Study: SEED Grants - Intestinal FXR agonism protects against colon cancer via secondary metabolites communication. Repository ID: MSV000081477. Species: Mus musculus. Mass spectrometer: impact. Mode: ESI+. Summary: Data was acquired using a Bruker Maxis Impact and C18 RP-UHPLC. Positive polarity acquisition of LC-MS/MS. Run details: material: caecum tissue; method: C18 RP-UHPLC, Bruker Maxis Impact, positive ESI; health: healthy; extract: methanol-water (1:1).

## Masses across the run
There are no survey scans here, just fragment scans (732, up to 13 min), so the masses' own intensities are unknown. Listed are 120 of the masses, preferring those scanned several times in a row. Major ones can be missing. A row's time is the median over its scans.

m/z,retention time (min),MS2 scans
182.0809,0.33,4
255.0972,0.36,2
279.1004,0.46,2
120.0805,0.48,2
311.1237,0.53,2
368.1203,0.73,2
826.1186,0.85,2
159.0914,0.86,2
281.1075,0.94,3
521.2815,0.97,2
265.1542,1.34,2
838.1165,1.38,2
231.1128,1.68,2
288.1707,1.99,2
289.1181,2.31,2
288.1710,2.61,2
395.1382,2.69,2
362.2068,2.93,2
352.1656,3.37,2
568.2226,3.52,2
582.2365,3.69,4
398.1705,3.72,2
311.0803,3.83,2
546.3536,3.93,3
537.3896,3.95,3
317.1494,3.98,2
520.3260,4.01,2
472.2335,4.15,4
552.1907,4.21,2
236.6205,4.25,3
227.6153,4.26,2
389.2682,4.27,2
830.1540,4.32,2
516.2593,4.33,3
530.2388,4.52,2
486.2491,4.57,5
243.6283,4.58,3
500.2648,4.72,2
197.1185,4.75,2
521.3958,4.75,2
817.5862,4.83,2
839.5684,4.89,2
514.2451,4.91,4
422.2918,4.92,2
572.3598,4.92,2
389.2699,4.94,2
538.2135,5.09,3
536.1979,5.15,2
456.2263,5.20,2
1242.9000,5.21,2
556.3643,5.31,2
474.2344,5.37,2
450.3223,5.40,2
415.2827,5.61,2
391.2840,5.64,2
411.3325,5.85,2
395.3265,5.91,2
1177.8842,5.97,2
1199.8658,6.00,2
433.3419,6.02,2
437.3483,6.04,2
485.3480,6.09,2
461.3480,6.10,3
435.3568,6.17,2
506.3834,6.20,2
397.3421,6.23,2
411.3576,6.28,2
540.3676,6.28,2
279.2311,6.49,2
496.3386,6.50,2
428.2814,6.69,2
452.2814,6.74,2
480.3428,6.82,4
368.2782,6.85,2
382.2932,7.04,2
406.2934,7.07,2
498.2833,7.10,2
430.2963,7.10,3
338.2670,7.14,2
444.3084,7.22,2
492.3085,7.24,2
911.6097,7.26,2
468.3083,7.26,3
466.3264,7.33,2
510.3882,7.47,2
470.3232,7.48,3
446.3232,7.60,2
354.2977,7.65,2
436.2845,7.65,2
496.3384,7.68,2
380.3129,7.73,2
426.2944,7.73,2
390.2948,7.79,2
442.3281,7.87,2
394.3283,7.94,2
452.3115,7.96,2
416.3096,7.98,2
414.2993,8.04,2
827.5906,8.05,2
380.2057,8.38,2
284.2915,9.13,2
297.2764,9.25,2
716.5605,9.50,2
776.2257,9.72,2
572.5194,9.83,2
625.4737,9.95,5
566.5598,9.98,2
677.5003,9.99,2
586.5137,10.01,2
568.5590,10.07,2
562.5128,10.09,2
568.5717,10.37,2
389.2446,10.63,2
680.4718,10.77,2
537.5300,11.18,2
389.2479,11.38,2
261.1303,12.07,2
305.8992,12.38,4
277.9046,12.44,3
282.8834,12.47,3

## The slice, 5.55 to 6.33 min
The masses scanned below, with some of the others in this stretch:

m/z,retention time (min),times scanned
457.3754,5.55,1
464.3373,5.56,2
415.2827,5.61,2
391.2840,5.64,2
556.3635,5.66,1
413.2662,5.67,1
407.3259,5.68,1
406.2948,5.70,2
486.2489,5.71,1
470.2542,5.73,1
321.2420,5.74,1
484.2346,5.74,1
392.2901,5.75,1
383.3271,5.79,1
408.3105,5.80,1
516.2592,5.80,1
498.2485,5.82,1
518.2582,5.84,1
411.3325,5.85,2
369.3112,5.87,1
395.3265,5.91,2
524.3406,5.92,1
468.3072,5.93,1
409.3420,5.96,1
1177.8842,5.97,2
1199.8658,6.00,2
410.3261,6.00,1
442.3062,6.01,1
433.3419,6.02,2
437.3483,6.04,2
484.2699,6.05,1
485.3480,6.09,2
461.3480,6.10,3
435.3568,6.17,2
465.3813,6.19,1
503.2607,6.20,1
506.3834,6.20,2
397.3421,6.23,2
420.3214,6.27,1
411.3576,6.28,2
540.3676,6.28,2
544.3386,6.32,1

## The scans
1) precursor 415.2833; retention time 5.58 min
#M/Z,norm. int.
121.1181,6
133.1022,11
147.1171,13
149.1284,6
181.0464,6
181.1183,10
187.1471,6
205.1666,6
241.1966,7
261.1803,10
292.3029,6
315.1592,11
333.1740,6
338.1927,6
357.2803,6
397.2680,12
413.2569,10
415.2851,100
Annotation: Best ion formula, uncertain: C26H39O4+.

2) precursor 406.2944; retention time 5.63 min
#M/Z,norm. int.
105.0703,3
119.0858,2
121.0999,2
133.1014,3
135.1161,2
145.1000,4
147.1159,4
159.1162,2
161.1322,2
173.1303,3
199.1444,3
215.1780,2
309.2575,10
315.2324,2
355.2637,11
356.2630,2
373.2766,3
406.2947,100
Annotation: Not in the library, but it fragments like methyl (3alpha)-3-hydroxy-12-oxocholan-24-oate (COC(=O)CCC(C)C1CCC2C3CCC4CC(O)CCC4(C)C3CC(=O)C12C) offset by +0.9952 = +N -CH. That gives C24H39NO4 ([M+H]+). The scaffold is a hypothesis.
Assigned peaks:
105.0703: C8H9+
119.0858: C9H11+
121.0999: C9H13+
133.1014: C10H13+
135.1161: C10H15+
145.1000: C11H13+
147.1159: C11H15+
159.1162: C12H15+
161.1322: C12H17+
173.1303: C13H17+
215.1780: C16H23+
309.2575: C23H33+
406.2947: precursor

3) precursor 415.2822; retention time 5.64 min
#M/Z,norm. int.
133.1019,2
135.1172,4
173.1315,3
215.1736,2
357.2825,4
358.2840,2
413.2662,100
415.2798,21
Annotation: Composition C24H40NaO4+; not identified further.

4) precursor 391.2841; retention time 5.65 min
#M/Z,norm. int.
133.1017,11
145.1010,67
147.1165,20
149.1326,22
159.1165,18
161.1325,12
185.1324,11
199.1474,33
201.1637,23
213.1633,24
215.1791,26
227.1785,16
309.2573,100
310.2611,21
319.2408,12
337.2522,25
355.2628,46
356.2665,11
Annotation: Level 2: 12-Ketolithocholic acid | C24H38O4 | [M+H]+ | CC(CCC(=O)O)C1CCC2C3CCC4CC(O)CCC4(C)C3CC(=O)C12C.
Assigned peaks:
133.1017: C10H13+
145.1010: C11H13+
147.1165: C11H15+
149.1326: C11H17+
159.1165: C12H15+
161.1325: C12H17+
185.1324: C14H17+
199.1474: C15H19+
201.1637: C15H21+
213.1633: C16H21+
215.1791: C16H23+
227.1785: C17H23+
309.2573: C23H33+
319.2408: C24H31+
337.2522: C24H33O+
355.2628: C24H35O2+

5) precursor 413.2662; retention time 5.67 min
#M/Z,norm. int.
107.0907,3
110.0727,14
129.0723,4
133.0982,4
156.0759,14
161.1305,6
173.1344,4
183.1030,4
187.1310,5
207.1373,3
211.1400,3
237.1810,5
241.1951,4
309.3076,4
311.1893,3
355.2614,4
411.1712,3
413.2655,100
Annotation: Elutes with scan 4, and the two masses fit one molecule, C24H38O4, as [M+H]+ there and [M+Na]+ here. So this ion is probably C24H38NaO4+.

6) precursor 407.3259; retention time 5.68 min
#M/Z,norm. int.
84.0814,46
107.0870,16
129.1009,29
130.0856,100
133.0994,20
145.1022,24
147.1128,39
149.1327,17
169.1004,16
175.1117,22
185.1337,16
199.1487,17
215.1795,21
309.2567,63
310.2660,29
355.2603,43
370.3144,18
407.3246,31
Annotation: A weak lead: FA 18:3 amide of lysine, C24H42N2O3, [M+H]+. Confidence 0.66.
Assigned peaks:
84.0814: C5H10N+
107.0870: C8H11+
129.1009: C6H13N2O+
130.0856: C6H12NO2+
133.0994: C10H13+
145.1022: C11H13+
147.1128: C6H15N2O2+
149.1327: C11H17+
169.1004: C13H13+
175.1117: C12H15O+
185.1337: C14H17+
199.1487: C15H19+
215.1795: C16H23+
309.2567: C23H33+
407.3246: precursor

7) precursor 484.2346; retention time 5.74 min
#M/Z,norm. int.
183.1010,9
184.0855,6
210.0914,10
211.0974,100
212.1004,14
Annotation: Tentatively CN(C(=O)Oc1cccc(-c2ccc(N3CCOCC3)cc2)c1)C1(c2ccnc(C#N)n2)CCCC1 or a related isomer (C28H29N5O3, [M+H]+). Confidence 0.51.
Assigned peaks:
183.1010: C10H15O3+
184.0855: C11H10N3+
210.0914: C14H12NO+
211.0974: C12H11N4+

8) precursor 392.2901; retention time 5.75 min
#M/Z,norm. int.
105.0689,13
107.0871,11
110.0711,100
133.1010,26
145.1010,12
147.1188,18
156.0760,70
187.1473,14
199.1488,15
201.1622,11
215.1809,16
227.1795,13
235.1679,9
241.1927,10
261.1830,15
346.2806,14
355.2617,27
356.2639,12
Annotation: Ion C22H38N3O3+, likely [M+H]+ of C22H37N3O3; structure open. Confidence 0.80.
Assigned peaks:
105.0689: C8H9+
107.0871: C8H11+
110.0711: C5H8N3+
133.1010: C10H13+
145.1010: C11H13+
156.0760: C6H10N3O2+
187.1473: C14H19+
199.1488: C15H19+
201.1622: C15H21+
215.1809: C16H23+
227.1795: C17H23+
235.1679: C15H23O2+
261.1830: C17H25O2+
346.2806: C21H36N3O+

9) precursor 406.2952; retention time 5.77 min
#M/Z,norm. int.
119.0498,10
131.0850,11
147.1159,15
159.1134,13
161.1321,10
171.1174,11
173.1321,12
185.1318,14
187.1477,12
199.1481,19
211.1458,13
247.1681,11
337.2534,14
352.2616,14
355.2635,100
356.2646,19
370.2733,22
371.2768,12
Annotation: Best ion formula, uncertain: C24H40NO4+. Confidence 0.84.
Candidates, with the chance of each:
CC(CCC(=O)O)C1CCC2C3C(O)CC4CC(NO)CCC4(C)C3CC(O)C12C as [M+H-H2O]+ (in silico): 7%
CC(CCC(=O)O)C1CCC2C3CCC4CC(O)CCC4(C)C3CC(=O)NC12C as [M+H]+: 4%
CC(CCC(=O)O)C1CCC2C3C(O)CC4CC(ON)CCC4(C)C3CC(O)C12C as [M+H-H2O]+: 4%
not listed: 85%
Assigned peaks:
119.0498: C8H7O+
131.0850: C10H11+
147.1159: C11H15+
161.1321: C12H17+
171.1174: C13H15+
173.1321: C13H17+
185.1318: C14H17+
187.1477: C14H19+
199.1481: C15H19+
211.1458: C16H19+
247.1681: C16H23O2+
352.2616: C24H34NO+
370.2733: C24H36NO2+

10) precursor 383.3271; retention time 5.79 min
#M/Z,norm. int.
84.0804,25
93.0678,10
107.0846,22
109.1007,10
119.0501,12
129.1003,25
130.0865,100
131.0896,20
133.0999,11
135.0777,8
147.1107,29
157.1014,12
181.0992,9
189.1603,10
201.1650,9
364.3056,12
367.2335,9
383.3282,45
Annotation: A weak lead: FA 16:1 amide of lysine, C22H42N2O3, [M+H]+. This scan alone may not settle the call. Confidence 0.54.
Assigned peaks:
84.0804: C5H10N+
93.0678: C7H9+
107.0846: C8H11+
109.1007: C8H13+
119.0501: C8H7O+
129.1003: C6H13N2O+
130.0865: C6H12NO2+
133.0999: C10H13+
135.0777: C4H11N2O3+
147.1107: C6H15N2O2+
157.1014: C12H13+
181.0992: C14H13+
189.1603: C9H21N2O2+
201.1650: C15H21+
383.3282: precursor

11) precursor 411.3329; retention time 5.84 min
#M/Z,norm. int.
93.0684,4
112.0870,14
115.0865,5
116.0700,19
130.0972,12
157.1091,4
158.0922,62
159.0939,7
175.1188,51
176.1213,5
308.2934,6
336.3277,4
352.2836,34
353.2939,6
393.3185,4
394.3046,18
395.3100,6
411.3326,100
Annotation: A weak lead: FA 16:1 amide of arginine, C22H42N4O3, [M+H]+. Confidence 0.63.
Assigned peaks:
93.0684: C7H9+
112.0870: C5H10N3+
115.0865: C5H11N2O+
116.0700: C5H10NO2+
130.0972: C5H12N3O+
158.0922: C6H12N3O2+
175.1188: C6H15N4O2+
308.2934: C20H38NO+
352.2836: C21H38NO3+
353.2939: C19H37N4O2+
393.3185: C22H41N4O2+
394.3046: C22H40N3O3+
411.3326: precursor

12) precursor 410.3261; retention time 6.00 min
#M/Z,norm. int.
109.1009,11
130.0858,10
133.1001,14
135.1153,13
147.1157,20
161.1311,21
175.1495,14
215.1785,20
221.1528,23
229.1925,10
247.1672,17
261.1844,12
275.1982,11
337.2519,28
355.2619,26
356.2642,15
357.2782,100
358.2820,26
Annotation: Ion C24H44NO4+, likely [M+NH4]+ of C24H40O4; structure open. Confidence 0.85.
Candidates for C24H40O4 [M+NH4]+, with the chance of each:
Deoxycholic acid, CC(CCC(=O)O)C1CCC2C3CCC4CC(O)CCC4(C)C3CC(O)C12C: 11%
Avideoxycholic acid, CC(CCC(=O)O)C1C(O)CC2C3CCC4CC(O)CCC4(C)C3CCC21C: 3%
Isodeoxycholic acid, CC(CCC(=O)O)C1CCC2C3C(O)CC4CCCCC4(C)C3CC(O)C12C: 3%
not listed: 83%
Assigned peaks:
109.1009: C8H13+
133.1001: C10H13+
135.1153: C10H15+
147.1157: C11H15+
161.1311: C12H17+
175.1495: C13H19+
215.1785: C16H23+
221.1528: C14H21O2+
357.2782: C24H37O2+

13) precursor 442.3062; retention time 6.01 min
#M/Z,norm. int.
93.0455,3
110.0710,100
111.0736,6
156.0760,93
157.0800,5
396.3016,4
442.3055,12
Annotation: A weak lead: FA 20:4 amide of histidine, C26H39N3O3, [M+H]+. Confidence 0.57.
Assigned peaks:
110.0710: C5H8N3+
156.0760: C6H10N3O2+
442.3055: precursor

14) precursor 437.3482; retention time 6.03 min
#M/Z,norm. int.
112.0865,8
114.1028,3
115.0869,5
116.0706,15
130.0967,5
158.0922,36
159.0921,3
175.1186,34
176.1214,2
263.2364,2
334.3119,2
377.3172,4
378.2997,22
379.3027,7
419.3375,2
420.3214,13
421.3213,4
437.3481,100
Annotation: Likely the lipid FA 18:2 amide of arginine (C24H44N4O3, [M+H]+). Confidence 0.74.
Assigned peaks:
112.0865: C5H10N3+
114.1028: C5H12N3+
115.0869: C5H11N2O+
116.0706: C5H10NO2+
130.0967: C5H12N3O+
158.0922: C6H12N3O2+
159.0921: C10H11N2+
175.1186: C6H15N4O2+
263.2364: C18H31O+
334.3119: C22H40NO+
377.3172: C23H41N2O2+
378.2997: C23H40NO3+
419.3375: C24H43N4O2+
420.3214: C24H42N3O3+
437.3481: precursor

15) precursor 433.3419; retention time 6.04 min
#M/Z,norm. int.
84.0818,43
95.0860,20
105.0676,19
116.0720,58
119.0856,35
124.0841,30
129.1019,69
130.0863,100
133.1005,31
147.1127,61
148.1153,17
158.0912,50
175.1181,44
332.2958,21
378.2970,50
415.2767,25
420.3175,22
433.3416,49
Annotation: A weak lead: FA 20:4 amide of lysine, C26H44N2O3, [M+H]+. Confidence 0.56.
Assigned peaks:
84.0818: C5H10N+
95.0860: C7H11+
105.0676: C8H9+
116.0720: C5H10NO2+
119.0856: C9H11+
129.1019: C6H13N2O+
130.0863: C6H12NO2+
133.1005: C10H13+
147.1127: C6H15N2O2+
332.2958: C22H38NO+
378.2970: C23H40NO3+
433.3416: precursor

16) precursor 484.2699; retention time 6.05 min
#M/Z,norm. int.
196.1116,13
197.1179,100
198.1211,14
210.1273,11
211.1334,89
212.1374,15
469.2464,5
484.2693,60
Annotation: Likely the lipid LPS 15:0 (C21H42NO9P, [M+H]+). This scan alone may not settle the call. Confidence 0.70.
Assigned peaks:
196.1116: C14H14N+
197.1179: C11H17O3+
210.1273: C15H16N+
211.1334: C12H19O3+
484.2693: precursor

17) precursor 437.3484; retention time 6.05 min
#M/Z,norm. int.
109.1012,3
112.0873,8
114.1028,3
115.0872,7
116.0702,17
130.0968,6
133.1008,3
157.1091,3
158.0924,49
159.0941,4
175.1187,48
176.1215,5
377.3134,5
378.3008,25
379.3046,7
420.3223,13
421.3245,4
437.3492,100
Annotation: Likely the lipid FA 18:2 amide of arginine (C24H44N4O3, [M+H]+). Confidence 0.74.
Assigned peaks:
109.1012: C8H13+
112.0873: C5H10N3+
114.1028: C5H12N3+
115.0872: C5H11N2O+
116.0702: C5H10NO2+
130.0968: C5H12N3O+
133.1008: C10H13+
158.0924: C6H12N3O2+
175.1187: C6H15N4O2+
377.3134: C23H41N2O2+
378.3008: C23H40NO3+
420.3223: C24H42N3O3+
437.3492: precursor

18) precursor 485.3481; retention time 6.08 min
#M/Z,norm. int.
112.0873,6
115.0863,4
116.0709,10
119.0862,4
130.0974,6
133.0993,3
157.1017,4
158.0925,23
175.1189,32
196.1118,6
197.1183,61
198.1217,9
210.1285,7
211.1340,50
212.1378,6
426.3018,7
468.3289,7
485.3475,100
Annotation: Small ions: 116.0709 C5H10NO2+, 115.0863 C5H11N2O+. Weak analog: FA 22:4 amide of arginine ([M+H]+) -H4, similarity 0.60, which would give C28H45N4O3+.

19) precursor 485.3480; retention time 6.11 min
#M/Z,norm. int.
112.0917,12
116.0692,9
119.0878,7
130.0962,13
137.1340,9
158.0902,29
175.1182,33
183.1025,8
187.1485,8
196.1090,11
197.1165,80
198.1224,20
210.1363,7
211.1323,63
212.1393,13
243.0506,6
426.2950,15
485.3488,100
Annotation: Small ions: 137.1340 C10H17+, 116.0692 C5H10NO2+.

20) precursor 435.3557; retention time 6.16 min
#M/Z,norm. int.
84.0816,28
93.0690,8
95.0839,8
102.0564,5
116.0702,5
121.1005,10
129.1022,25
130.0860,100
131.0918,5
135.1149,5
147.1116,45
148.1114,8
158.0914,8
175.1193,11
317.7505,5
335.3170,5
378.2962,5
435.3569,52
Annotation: Best ion formula, uncertain: C26H47N2O3+. Confidence 0.80.
Assigned peaks:
84.0816: C5H10N+
93.0690: C7H9+
95.0839: C7H11+
102.0564: C4H8NO2+
116.0702: C5H10NO2+
121.1005: C9H13+
129.1022: C6H13N2O+
130.0860: C6H12NO2+
135.1149: C10H15+
147.1116: C6H15N2O2+
148.1114: C10H14N+
378.2962: C23H40NO3+
435.3569: precursor

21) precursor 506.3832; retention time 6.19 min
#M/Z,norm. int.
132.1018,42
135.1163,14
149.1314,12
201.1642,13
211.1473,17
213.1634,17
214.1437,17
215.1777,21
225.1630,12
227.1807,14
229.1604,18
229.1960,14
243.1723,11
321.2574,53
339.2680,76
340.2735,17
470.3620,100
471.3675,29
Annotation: Likely leucinodeoxycholic acid, CC(C)CC(NC(=O)CCC(C)C1CCC2C3CCC4CC(O)CCC4(C)C3CC(O)C12C)C(=O)O or a close isomer (C30H51NO5, [M+H]+). Confidence 0.75.
Assigned peaks:
132.1018: C6H14NO2+
135.1163: C10H15+
149.1314: C11H17+
201.1642: C15H21+
211.1473: C16H19+
213.1634: C16H21+
214.1437: C11H20NO3+
215.1777: C16H23+
225.1630: C17H21+
227.1807: C17H23+
229.1604: C16H21O+
229.1960: C17H25+
243.1723: C17H23O+
470.3620: C30H48NO3+

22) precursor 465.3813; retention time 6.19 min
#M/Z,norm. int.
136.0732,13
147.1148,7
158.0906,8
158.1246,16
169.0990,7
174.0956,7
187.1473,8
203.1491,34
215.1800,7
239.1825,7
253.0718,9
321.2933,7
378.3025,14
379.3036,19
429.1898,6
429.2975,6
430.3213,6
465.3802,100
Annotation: No annotation.

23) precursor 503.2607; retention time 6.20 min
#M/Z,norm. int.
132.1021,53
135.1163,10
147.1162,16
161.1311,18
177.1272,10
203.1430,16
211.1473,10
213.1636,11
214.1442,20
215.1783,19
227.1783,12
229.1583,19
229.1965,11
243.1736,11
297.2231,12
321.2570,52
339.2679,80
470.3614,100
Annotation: Unassigned.

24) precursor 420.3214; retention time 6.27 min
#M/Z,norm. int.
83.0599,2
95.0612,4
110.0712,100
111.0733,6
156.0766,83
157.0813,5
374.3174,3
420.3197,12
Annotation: A weak lead: FA 18:1 amide of histidine, C24H41N3O3, [M+H]+. Confidence 0.54.
Assigned peaks:
95.0612: C5H7N2+
110.0712: C5H8N3+
156.0766: C6H10N3O2+
420.3197: precursor

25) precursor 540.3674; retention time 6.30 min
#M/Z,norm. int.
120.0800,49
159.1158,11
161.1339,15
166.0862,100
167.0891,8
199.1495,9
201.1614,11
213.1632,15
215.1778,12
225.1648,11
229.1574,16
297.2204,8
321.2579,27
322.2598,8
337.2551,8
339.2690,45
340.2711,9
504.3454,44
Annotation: Likely Phe-DCA, CC(CCC(=O)NC(Cc1ccccc1)C(=O)O)C1CCC2C3CCC4CC(O)CCC4(C)C3CC(O)C12C (C33H49NO5, [M+H]+). Confidence 0.72. Class: Steroids and steroid derivatives.
Candidates for C33H49NO5 [M+H]+, with the chance of each:
Phe-DCA, CC(CCC(=O)NC(Cc1ccccc1)C(=O)O)C1CCC2C3CCC4CC(O)CCC4(C)C3CC(O)C12C: 72%
Phenylalanine conjugated chenodeoxycholic acid, CC(CCC(=O)NC(Cc1ccccc1)C(=O)O)C1CCC2C3C(O)CC4CC(O)CCC4(C)C3CCC12C: 4%
not listed: 24%
Assigned peaks:
120.0800: C8H10N+ phenylalanine immonium
159.1158: C12H15+
161.1339: C12H17+
166.0862: C9H12NO2+ (*NC(Cc1ccccc1)C(=O)O)
199.1495: C15H19+
201.1614: C15H21+
213.1632: C16H21+
215.1778: C16H23+
225.1648: C17H21+
229.1574: C16H21O+
297.2204: C21H29O+
321.2579: C24H33+
337.2551: C24H33O+
339.2690: C24H35O+
504.3454: C33H46NO3+

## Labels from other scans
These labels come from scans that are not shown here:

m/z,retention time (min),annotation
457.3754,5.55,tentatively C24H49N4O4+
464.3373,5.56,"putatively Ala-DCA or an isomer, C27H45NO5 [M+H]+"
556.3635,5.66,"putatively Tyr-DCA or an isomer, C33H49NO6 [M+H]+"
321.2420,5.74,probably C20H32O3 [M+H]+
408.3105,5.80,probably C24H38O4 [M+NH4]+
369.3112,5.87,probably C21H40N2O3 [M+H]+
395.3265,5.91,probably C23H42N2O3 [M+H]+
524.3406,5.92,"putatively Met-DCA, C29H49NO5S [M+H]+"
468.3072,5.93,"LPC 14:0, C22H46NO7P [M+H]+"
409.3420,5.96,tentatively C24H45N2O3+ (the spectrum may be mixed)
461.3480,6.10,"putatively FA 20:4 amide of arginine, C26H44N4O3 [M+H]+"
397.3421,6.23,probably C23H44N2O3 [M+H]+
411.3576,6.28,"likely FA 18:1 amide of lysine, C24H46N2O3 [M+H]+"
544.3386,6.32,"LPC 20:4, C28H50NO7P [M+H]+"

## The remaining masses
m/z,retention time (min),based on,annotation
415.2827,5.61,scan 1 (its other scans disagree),tentatively C26H39O4+
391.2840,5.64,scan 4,"putatively 12-Ketolithocholic acid, C24H38O4 [M+H]+"
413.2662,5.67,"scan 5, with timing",probably [M+Na]+ of the molecule that gives 391.2840 (putatively 12-Ketolithocholic acid)
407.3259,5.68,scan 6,"tentatively FA 18:3 amide of lysine, C24H42N2O3 [M+H]+"
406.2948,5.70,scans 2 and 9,probably C24H39NO4 [M+H]+
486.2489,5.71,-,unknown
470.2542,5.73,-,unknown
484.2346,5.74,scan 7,"tentatively CN(C(=O)Oc1cccc(-c2ccc(N3CCOCC3)cc2)c1)C1(c2ccnc(C#N)n2)CCCC1 or an isomer, C28H29N5O3 [M+H]+"
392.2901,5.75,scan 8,probably C22H37N3O3 [M+H]+
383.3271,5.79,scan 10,"tentatively FA 16:1 amide of lysine, C22H42N2O3 [M+H]+"
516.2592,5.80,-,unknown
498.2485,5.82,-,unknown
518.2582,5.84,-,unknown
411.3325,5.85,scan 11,"tentatively FA 16:1 amide of arginine, C22H42N4O3 [M+H]+"
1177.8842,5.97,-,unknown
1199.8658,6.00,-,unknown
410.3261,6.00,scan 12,probably C24H40O4 [M+NH4]+
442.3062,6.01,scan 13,"tentatively FA 20:4 amide of histidine, C26H39N3O3 [M+H]+"
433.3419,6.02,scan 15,"tentatively FA 20:4 amide of lysine, C26H44N2O3 [M+H]+"
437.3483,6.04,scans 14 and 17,"likely FA 18:2 amide of arginine, C24H44N4O3 [M+H]+"
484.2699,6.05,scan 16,"likely LPS 15:0, C21H42NO9P [M+H]+"
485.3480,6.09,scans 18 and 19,unknown
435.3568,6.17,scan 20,tentatively C26H47N2O3+
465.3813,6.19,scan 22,unknown
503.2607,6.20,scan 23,unknown
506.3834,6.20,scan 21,"likely leucinodeoxycholic acid or an isomer, C30H51NO5 [M+H]+"
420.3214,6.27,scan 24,"tentatively FA 18:1 amide of histidine, C24H41N3O3 [M+H]+"
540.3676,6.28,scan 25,"likely Phe-DCA, C33H49NO5 [M+H]+"

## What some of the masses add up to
- At 5.64 min, 2 masses probably come from one molecule, putatively 12-Ketolithocholic acid (C24H38O4): 391.2840 [M+H]+ and 413.2662 [M+Na]+.